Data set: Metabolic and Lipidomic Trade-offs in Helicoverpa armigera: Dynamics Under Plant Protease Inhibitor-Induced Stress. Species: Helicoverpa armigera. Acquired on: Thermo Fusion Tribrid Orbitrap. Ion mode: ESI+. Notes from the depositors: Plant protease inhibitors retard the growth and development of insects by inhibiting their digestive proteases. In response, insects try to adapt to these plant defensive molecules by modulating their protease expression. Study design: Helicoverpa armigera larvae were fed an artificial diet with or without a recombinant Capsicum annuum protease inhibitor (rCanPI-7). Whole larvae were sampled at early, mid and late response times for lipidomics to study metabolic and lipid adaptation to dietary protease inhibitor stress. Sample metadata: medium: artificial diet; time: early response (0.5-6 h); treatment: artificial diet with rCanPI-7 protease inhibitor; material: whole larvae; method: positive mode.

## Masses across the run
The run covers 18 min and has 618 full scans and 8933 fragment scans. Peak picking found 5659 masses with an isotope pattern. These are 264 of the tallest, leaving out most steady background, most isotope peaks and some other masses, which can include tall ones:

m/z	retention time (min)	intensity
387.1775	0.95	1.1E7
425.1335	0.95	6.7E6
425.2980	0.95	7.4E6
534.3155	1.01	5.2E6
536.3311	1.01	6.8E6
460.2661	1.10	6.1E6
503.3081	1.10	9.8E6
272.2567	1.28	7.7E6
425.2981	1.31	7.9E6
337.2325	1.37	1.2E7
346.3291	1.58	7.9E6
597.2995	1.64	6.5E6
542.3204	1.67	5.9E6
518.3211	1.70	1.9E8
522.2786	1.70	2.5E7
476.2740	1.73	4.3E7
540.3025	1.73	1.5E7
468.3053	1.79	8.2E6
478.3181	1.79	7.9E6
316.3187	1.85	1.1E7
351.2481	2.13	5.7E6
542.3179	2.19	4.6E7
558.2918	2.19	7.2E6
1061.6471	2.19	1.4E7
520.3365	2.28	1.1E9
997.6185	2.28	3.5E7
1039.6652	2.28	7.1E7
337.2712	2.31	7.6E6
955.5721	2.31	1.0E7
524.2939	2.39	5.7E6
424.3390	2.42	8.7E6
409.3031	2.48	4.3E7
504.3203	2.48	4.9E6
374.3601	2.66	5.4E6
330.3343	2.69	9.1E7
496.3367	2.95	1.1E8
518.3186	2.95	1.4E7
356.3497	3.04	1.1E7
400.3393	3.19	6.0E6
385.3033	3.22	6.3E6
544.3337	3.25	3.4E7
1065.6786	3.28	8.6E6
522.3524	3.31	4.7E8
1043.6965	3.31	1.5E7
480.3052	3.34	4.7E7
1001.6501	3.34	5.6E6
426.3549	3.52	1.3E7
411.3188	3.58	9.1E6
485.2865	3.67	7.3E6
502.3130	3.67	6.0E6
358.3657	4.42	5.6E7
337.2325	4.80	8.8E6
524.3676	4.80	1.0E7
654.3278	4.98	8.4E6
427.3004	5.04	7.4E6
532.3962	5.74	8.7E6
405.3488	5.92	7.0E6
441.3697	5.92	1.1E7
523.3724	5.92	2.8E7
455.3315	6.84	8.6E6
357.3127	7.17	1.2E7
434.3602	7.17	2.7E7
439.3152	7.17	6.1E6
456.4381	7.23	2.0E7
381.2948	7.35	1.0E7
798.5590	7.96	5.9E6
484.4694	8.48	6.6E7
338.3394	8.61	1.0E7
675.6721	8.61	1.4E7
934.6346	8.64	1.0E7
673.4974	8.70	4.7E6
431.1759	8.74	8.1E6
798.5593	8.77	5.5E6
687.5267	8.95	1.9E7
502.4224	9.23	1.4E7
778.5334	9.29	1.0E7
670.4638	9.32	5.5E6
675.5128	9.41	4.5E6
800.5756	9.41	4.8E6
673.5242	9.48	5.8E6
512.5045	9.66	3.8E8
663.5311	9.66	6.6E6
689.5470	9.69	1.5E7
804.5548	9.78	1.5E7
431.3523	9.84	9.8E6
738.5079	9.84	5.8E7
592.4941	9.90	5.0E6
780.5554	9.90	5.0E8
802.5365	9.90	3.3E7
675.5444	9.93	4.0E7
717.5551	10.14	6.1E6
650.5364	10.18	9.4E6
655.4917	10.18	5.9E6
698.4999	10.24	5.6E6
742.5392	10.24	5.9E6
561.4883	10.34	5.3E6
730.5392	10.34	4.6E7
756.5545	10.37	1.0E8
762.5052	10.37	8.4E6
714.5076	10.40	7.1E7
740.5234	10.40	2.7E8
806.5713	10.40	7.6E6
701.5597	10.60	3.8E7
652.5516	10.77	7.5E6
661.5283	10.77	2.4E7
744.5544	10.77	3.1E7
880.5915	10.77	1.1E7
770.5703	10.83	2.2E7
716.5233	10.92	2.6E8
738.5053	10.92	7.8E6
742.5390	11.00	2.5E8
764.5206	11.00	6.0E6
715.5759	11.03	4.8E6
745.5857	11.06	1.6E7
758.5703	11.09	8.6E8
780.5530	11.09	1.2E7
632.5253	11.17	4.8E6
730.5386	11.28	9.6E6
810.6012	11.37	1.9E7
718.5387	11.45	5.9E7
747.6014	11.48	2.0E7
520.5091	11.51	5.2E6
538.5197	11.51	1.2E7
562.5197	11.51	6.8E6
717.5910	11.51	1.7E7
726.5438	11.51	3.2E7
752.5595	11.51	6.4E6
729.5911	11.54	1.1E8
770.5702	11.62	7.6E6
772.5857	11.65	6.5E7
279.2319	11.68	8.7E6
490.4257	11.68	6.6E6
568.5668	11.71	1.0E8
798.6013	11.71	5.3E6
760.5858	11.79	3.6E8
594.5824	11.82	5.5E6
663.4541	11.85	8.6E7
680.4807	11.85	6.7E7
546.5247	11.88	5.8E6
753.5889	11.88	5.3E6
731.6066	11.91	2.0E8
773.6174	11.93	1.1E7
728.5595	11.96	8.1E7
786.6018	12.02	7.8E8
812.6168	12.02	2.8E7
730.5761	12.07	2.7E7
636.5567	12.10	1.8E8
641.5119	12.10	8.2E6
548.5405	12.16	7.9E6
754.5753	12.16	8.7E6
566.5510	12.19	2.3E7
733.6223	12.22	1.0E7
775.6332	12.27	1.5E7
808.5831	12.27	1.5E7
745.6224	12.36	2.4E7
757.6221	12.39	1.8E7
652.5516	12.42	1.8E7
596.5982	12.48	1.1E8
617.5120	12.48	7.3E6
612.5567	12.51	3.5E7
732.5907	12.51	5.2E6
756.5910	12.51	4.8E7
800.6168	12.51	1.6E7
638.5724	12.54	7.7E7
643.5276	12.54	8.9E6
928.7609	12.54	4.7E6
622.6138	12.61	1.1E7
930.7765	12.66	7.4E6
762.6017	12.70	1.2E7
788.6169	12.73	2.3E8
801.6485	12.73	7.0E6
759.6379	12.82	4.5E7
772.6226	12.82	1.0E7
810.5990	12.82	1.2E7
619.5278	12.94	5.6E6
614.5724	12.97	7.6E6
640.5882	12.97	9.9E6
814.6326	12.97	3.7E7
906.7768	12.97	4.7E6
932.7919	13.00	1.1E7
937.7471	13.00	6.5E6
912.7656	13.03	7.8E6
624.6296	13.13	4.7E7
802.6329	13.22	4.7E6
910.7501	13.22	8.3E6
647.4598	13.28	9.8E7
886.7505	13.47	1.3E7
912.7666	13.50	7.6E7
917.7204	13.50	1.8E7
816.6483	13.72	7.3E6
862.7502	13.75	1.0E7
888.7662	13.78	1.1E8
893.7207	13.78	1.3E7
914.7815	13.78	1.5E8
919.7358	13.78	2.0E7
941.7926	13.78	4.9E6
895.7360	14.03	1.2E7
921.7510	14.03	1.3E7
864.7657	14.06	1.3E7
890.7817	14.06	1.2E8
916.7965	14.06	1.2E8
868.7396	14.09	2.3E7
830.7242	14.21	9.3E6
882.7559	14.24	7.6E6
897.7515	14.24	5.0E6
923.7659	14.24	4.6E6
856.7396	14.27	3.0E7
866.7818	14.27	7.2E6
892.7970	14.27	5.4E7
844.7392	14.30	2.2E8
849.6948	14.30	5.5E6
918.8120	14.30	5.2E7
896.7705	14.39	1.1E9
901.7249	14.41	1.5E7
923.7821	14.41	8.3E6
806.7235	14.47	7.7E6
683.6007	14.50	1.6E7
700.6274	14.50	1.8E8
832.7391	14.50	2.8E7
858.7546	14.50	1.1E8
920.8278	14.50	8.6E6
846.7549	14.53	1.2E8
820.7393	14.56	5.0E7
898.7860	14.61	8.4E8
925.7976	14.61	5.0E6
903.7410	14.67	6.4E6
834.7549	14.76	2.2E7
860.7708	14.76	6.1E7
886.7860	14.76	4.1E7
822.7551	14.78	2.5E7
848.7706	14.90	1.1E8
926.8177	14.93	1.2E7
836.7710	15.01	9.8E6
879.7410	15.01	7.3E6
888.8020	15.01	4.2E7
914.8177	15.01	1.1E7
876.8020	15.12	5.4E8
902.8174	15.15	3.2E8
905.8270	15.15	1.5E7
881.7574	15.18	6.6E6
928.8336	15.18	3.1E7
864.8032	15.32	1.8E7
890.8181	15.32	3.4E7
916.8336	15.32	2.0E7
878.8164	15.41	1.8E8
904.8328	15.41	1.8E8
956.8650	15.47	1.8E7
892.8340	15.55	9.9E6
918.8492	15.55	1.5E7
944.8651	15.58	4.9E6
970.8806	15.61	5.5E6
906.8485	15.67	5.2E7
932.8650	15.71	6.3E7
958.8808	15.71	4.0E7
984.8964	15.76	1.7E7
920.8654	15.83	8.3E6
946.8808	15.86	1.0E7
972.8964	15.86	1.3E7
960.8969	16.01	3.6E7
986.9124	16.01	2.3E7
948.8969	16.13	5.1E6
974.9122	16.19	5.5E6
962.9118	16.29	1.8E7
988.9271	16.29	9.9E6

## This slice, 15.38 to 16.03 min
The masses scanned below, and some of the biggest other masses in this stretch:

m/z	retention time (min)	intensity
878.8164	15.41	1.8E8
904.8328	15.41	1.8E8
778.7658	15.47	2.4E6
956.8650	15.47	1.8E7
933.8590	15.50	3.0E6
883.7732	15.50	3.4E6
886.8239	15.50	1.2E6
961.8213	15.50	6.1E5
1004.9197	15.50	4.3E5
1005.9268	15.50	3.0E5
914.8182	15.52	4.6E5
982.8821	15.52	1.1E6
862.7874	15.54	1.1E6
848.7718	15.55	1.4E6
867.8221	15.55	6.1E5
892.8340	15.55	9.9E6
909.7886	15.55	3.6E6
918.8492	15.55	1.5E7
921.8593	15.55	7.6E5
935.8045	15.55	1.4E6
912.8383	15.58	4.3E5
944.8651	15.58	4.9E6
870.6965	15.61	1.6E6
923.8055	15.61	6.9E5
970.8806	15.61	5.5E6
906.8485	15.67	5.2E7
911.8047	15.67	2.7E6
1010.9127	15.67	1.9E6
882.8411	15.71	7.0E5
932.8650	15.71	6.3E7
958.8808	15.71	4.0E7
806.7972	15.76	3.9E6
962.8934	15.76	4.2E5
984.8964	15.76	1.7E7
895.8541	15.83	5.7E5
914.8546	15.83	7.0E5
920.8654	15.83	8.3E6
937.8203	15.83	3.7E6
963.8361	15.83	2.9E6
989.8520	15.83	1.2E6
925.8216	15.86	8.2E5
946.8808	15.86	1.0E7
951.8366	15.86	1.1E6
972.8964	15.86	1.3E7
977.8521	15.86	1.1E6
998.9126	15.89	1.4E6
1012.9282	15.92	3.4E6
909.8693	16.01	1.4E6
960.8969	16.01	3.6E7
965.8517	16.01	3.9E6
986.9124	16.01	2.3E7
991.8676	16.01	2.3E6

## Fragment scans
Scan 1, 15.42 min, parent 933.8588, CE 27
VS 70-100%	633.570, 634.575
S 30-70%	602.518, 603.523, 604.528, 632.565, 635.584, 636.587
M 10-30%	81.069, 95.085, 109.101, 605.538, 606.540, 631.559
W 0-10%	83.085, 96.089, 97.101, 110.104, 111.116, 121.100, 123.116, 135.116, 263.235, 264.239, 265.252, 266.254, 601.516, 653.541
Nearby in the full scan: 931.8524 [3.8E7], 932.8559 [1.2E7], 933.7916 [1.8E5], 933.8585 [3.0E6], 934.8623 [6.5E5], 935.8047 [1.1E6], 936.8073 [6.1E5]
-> Ion formula C58H113N2O6+; adduct and structure open. This ion alone may not settle the call.

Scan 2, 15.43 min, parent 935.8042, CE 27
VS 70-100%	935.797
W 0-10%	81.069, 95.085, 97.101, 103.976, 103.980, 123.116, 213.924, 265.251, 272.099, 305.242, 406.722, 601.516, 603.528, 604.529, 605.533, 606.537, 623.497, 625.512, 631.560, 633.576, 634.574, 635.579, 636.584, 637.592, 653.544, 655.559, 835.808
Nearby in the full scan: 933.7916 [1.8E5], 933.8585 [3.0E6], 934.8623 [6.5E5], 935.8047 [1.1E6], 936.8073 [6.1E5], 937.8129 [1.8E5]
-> Fragment formulas: 637.592 C44H77O2+, 623.497 C39H68NaO4+, 95.085 C7H11+. Tentative composition C59H108NaO6+.

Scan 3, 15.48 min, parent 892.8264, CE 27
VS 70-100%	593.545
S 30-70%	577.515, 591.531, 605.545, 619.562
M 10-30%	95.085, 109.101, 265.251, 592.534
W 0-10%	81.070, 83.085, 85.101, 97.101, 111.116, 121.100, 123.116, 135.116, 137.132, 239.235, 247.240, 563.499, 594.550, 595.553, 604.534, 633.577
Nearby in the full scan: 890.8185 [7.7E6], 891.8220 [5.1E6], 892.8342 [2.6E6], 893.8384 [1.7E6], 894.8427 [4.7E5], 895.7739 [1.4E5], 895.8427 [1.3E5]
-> Assigned product ions: 593.545 C38H73O4+, 591.531 C38H71O4+. Ion C56H110NO6+, likely [M+NH4]+ of C56H106O6; structure open. Class: Glycerolipids.

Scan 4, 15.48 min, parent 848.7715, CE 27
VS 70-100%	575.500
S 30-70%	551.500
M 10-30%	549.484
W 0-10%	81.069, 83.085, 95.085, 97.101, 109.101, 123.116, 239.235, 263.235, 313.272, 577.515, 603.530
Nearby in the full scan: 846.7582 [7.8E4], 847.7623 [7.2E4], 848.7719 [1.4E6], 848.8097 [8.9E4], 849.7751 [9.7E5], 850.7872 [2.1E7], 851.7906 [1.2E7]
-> Fragments: 575.500 C37H67O4+, 551.500 C35H67O4+, 549.484 C35H65O4+, 95.085 C7H11+. Lipid: TG 50:2 (C53H98O6, [M+NH4]+).

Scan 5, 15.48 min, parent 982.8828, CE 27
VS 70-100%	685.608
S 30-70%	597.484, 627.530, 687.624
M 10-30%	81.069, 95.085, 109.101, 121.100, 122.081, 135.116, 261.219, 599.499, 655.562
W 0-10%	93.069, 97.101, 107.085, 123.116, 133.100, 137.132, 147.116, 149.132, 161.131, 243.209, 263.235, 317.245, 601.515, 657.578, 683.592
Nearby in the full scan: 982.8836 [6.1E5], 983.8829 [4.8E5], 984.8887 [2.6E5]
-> Assigned product ions: 687.624 C45H83O4+, 685.608 C45H81O4+, 655.562 C43H75O4+, 627.530 C41H71O4+, 599.499 C39H67O4+, 597.484 C39H65O4+. triacylglycerol; TG 60:5; C63H112O6; [M+NH4]+.

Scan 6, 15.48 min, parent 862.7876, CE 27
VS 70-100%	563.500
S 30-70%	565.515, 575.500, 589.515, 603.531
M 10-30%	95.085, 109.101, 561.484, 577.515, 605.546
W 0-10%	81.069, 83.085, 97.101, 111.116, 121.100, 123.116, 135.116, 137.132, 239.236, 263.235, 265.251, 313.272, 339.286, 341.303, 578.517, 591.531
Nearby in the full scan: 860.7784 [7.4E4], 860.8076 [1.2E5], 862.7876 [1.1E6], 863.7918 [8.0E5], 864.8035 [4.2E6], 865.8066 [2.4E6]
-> Peaks explained: 589.515 C38H69O4+, 565.515 C36H69O4+, 563.500 C36H67O4+. Level 3: TG 51:2 | C54H100O6 | [M+NH4]+.

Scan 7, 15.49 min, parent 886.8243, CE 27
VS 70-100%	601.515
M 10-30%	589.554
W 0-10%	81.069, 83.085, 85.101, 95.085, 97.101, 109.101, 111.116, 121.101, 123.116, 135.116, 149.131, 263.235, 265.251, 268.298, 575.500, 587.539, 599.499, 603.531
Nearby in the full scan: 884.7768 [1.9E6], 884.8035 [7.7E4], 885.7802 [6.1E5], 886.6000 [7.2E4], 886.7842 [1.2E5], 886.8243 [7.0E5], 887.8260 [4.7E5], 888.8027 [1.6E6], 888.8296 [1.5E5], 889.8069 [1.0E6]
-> Assigned product ions: 603.531 C39H71O4+, 601.515 C39H69O4+, 589.554 C39H73O3+, 95.085 C7H11+. Ion C57H108NO5+, likely [M+NH4]+ of C57H104O5; structure open.

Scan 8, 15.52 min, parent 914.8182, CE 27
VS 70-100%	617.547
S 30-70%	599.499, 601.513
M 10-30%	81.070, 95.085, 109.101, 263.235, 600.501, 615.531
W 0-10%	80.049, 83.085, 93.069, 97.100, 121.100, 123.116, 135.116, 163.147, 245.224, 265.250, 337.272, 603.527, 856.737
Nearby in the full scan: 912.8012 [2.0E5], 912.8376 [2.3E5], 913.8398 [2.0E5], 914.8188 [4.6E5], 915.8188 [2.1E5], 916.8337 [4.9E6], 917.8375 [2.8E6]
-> Assigned product ions: 617.547 C40H73O4+, 601.513 C39H69O4+. triacylglycerol; TG 55:4; C58H104O6; [M+NH4]+.

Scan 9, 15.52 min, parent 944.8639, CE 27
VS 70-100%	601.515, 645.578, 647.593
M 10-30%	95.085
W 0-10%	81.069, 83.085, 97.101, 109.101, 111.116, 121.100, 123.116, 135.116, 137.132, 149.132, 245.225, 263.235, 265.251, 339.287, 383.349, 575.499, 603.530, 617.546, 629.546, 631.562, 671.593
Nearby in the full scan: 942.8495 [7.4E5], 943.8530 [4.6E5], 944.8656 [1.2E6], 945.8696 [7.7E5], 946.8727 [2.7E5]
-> Fragments: 647.593 C42H79O4+, 645.578 C42H77O4+, 601.515 C39H69O4+, 109.101 C8H13+, 95.085 C7H11+, 81.069 C6H9+. [M+NH4]+ of TG 57:3, C60H110O6 (rule-based lipid annotation). Sum composition; the individual chains are not resolved.

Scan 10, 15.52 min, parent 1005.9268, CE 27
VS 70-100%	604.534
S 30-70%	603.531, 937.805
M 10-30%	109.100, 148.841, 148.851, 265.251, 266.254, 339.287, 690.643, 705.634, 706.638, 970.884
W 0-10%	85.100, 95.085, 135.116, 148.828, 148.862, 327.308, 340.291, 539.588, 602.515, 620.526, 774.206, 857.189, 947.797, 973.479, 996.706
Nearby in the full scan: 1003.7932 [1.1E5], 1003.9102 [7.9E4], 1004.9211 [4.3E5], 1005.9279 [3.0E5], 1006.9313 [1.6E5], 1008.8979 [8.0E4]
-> Mass differences fit H2O + NH3 to 970.884. Tentative composition C63H122NO7+.

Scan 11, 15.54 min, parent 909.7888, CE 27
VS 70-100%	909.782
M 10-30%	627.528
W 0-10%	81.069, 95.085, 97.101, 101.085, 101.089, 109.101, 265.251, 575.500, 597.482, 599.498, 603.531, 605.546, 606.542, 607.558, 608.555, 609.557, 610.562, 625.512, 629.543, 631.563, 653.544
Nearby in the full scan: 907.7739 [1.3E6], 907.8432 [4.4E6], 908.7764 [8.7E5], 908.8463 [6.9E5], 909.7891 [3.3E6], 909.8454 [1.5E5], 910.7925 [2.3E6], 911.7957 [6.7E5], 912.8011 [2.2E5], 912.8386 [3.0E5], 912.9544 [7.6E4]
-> Peaks explained: 653.544 C41H74NaO4+, 625.512 C39H70NaO4+, 597.482 C37H66NaO4+, 109.101 C8H13+, 95.085 C7H11+, 81.069 C6H9+. Ion C57H106NaO6+, likely [M+Na]+ of C57H106O6; structure open.

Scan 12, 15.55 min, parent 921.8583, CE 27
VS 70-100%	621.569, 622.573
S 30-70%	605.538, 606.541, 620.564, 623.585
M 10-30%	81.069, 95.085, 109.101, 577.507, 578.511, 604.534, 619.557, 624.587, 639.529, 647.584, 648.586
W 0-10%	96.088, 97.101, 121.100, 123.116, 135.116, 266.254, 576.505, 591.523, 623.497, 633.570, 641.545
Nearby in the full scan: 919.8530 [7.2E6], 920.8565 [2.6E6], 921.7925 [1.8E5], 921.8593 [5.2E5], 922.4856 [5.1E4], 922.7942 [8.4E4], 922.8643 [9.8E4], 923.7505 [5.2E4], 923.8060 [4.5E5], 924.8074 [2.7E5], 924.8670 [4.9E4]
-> Ion formula C57H113N2O6+; adduct and structure open. This ion alone may not settle the call.

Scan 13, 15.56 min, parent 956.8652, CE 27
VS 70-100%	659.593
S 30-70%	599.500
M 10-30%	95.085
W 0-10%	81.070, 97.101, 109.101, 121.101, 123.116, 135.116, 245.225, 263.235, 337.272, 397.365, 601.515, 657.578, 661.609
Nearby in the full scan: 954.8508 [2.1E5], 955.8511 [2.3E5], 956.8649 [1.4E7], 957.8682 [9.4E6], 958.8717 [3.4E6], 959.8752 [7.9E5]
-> Assigned ions: 659.593 C43H79O4+, 657.578 C43H77O4+, 599.500 C39H67O4+, 263.235 C18H31O+, 95.085 C7H11+, 81.070 C6H9+. triacylglycerol; TG 58:4; C61H110O6; [M+NH4]+.

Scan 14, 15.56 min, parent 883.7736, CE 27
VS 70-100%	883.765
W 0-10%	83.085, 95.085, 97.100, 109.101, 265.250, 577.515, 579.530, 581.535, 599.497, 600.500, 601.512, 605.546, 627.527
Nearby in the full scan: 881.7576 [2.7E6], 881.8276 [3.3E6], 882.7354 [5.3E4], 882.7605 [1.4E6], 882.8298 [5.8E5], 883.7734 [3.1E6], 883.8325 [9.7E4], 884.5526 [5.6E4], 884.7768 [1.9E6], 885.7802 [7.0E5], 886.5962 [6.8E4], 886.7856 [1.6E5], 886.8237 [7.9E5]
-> Assigned product ions: 627.527 C39H72NaO4+, 599.497 C37H68NaO4+, 109.101 C8H13+, 97.100 C7H13+, 95.085 C7H11+, 83.085 C6H11+. Ion C55H104NaO6+, likely [M+Na]+ of C55H104O6; structure open.

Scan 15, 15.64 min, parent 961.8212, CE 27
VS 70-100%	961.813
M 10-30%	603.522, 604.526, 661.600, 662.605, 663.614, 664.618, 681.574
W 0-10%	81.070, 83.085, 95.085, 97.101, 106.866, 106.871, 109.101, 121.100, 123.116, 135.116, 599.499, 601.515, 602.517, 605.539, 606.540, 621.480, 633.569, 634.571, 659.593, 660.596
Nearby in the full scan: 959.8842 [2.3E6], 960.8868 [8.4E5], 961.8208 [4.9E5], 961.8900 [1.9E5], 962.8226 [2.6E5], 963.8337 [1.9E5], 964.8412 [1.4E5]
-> Elutes with scan 13, and together they fit one molecule, C61H110O6, as [M+NH4]+ there and [M+Na]+ here. So this ion is probably C61H110NaO6+.

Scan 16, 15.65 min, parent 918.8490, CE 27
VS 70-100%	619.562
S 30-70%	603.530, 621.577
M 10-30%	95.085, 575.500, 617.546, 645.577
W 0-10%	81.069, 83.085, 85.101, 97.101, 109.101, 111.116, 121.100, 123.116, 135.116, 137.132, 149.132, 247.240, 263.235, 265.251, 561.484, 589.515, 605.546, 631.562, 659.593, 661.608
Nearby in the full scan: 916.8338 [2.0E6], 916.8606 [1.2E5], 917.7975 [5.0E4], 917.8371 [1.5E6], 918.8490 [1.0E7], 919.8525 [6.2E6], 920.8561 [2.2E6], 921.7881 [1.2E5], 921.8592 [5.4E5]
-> Assigned product ions: 621.577 C40H77O4+, 619.562 C40H75O4+, 603.530 C39H71O4+, 575.500 C37H67O4+. triacylglycerol; TG 55:2; C58H108O6; [M+NH4]+.

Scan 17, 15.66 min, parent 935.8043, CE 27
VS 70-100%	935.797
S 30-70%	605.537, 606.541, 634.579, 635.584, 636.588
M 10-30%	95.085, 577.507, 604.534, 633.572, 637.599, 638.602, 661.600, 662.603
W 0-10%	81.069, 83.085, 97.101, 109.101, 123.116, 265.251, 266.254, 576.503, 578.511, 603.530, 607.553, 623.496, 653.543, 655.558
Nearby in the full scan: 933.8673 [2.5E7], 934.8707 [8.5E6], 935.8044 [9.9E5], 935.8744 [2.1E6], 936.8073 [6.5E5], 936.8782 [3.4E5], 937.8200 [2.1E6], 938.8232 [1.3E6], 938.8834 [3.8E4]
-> Assigned ions: 633.572 C39H78NaO4+, 623.496 C39H68NaO4+, 109.101 C8H13+, 95.085 C7H11+. Tentative composition C59H108NaO6+. The spectrum may be mixed.

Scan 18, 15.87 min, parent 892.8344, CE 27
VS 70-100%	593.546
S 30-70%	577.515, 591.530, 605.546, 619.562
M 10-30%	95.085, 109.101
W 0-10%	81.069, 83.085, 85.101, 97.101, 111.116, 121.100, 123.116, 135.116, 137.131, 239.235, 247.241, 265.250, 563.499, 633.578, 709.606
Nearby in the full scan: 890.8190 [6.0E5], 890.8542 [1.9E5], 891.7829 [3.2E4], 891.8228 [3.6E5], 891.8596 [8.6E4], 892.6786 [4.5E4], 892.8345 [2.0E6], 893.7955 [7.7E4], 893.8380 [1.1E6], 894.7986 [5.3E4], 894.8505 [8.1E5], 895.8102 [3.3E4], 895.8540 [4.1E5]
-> Level 3: TG 53:1 | C56H106O6 | [M+NH4]+.

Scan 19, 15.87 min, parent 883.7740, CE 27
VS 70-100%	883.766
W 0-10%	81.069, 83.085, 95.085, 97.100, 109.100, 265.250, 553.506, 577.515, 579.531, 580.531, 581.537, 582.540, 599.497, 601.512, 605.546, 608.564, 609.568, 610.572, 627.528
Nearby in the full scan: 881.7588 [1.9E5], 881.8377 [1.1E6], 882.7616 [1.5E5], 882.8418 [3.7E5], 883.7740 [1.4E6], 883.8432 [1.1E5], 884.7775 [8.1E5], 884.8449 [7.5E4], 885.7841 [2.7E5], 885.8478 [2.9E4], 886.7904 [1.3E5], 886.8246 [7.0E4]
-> Fragments: 627.528 C39H72NaO4+, 599.497 C37H68NaO4+, 95.085 C7H11+, 81.069 C6H9+. Ion C55H104NaO6+, likely [M+Na]+ of C55H104O6; structure open.

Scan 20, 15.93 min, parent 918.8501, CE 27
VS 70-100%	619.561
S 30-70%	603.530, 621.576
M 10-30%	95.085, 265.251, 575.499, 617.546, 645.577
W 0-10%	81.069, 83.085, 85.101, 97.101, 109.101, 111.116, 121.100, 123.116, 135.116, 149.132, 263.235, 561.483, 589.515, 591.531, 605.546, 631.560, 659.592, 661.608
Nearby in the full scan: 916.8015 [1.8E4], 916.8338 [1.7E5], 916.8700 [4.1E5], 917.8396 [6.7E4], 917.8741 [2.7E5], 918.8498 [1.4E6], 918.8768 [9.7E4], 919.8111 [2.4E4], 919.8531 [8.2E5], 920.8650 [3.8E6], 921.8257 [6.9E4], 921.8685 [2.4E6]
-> Fragments: 645.577 C42H77O4+, 621.576 C40H77O4+, 619.561 C40H75O4+, 617.546 C40H73O4+, 603.530 C39H71O4+, 575.499 C37H67O4+. [M+NH4]+ of TG 55:2, C58H108O6 (rule-based lipid annotation).

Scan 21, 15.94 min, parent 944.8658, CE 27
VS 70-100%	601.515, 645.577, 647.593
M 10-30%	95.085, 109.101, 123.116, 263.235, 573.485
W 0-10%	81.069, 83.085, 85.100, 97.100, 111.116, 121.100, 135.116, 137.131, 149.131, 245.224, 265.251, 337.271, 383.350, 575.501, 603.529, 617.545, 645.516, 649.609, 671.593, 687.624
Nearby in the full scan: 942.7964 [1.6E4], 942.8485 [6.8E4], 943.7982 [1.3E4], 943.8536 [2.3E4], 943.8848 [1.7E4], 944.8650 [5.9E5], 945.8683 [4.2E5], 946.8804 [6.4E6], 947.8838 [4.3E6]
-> Fragment formulas: 647.593 C42H79O4+, 645.577 C42H77O4+, 601.515 C39H69O4+, 123.116 C9H15+, 109.101 C8H13+, 95.085 C7H11+. triacylglycerol; TG 57:3; C60H110O6; [M+NH4]+.

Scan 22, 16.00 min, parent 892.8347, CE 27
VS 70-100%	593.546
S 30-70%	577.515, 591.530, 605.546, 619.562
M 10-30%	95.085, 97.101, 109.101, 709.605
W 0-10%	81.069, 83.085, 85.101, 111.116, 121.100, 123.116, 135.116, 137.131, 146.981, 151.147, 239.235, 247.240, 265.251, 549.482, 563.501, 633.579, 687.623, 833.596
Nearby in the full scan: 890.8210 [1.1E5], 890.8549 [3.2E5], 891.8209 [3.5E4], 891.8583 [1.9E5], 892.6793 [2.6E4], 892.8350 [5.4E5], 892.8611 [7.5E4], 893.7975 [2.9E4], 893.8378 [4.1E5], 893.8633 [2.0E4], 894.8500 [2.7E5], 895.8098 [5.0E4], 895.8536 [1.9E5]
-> Assigned product ions: 605.546 C39H73O4+, 593.546 C38H73O4+, 577.515 C37H69O4+. triacylglycerol; TG 53:1; C56H106O6; [M+NH4]+. Sum composition; the individual chains are not resolved.

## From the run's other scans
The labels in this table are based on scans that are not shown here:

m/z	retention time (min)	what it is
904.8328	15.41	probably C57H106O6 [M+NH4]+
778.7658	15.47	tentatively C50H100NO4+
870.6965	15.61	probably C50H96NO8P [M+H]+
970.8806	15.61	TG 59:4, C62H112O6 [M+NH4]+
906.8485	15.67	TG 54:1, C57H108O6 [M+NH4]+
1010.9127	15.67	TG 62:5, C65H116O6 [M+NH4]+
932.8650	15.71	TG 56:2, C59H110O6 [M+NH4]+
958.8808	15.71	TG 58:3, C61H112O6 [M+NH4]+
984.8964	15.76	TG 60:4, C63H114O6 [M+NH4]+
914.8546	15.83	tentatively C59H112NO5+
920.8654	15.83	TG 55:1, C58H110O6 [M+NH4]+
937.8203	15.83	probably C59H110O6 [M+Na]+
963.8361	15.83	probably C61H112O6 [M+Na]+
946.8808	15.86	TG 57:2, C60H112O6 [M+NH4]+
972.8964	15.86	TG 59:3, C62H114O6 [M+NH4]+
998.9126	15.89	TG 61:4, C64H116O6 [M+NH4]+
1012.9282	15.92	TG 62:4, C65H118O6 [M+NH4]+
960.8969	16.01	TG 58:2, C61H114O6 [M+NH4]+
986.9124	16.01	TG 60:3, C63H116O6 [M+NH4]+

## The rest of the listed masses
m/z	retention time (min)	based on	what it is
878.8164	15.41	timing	probably [M+NH4]+ of the molecule that gives 883.7732 (C55H104O6)
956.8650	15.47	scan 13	TG 58:4, C61H110O6 [M+NH4]+
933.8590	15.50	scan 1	probably C58H113N2O6+
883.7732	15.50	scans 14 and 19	probably C55H104O6 [M+Na]+
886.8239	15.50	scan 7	probably C57H104O5 [M+NH4]+
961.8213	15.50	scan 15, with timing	probably [M+Na]+ of the molecule that gives 956.8650 (TG 58:4)
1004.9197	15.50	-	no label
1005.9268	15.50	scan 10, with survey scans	probably an isotope peak of 1004.9197
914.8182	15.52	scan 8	TG 55:4, C58H104O6 [M+NH4]+
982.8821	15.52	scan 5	TG 60:5, C63H112O6 [M+NH4]+
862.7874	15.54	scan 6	TG 51:2, C54H100O6 [M+NH4]+
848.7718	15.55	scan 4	TG 50:2, C53H98O6 [M+NH4]+
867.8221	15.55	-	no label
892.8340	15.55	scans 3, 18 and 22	TG 53:1, C56H106O6 [M+NH4]+
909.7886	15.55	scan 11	probably C57H106O6 [M+Na]+
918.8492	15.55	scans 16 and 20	TG 55:2, C58H108O6 [M+NH4]+
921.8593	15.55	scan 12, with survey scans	probably an isotope peak of 918.8492, and not the ion that its scan alone suggests
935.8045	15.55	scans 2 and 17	tentatively C59H108NaO6+
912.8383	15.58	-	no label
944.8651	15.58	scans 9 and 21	TG 57:3, C60H110O6 [M+NH4]+
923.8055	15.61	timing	probably [M+Na]+ of the molecule that gives 918.8492 (TG 55:2)
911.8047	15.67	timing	probably [M+Na]+ of the molecule that gives 906.8485 (TG 54:1)
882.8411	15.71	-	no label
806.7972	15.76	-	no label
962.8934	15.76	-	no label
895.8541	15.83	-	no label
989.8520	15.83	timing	probably [M+Na]+ of the molecule that gives 984.8964 (TG 60:4)
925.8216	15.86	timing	probably [M+Na]+ of the molecule that gives 920.8654 (TG 55:1)
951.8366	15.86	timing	probably [M+Na]+ of the molecule that gives 946.8808 (TG 57:2)
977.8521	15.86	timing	probably [M+Na]+ of the molecule that gives 972.8964 (TG 59:3)
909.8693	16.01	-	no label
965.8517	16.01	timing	probably [M+Na]+ of the molecule that gives 960.8969 (TG 58:2)
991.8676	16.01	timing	probably [M+Na]+ of the molecule that gives 986.9124 (TG 60:3)

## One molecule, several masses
- At 15.47 min, 2 masses probably come from one molecule, TG 58:4 (C61H110O6): 956.8650 [M+NH4]+ and 961.8213 [M+Na]+.
- At 15.50 min, 2 masses probably come from one molecule, C55H104O6: 883.7732 [M+Na]+ and 878.8164 [M+NH4]+.
- At 15.55 min, 2 masses probably come from one molecule, TG 55:2 (C58H108O6): 918.8492 [M+NH4]+ and 923.8055 [M+Na]+.
- At 15.67 min, 2 masses probably come from one molecule, TG 54:1 (C57H108O6): 906.8485 [M+NH4]+ and 911.8047 [M+Na]+.
- At 15.76 min, 2 masses probably come from one molecule, TG 60:4 (C63H114O6): 984.8964 [M+NH4]+ and 989.8520 [M+Na]+.
- At 15.83 min, 2 masses probably come from one molecule, TG 55:1 (C58H110O6): 920.8654 [M+NH4]+ and 925.8216 [M+Na]+.
- At 15.86 min, 2 masses probably come from one molecule, TG 59:3 (C62H114O6): 972.8964 [M+NH4]+ and 977.8521 [M+Na]+.
- At 15.86 min, 2 masses probably come from one molecule, TG 57:2 (C60H112O6): 946.8808 [M+NH4]+ and 951.8366 [M+Na]+.
- At 16.01 min, 2 masses probably come from one molecule, TG 58:2 (C61H114O6): 960.8969 [M+NH4]+ and 965.8517 [M+Na]+.
- At 16.01 min, 2 masses probably come from one molecule, TG 60:3 (C63H116O6): 986.9124 [M+NH4]+ and 991.8676 [M+Na]+.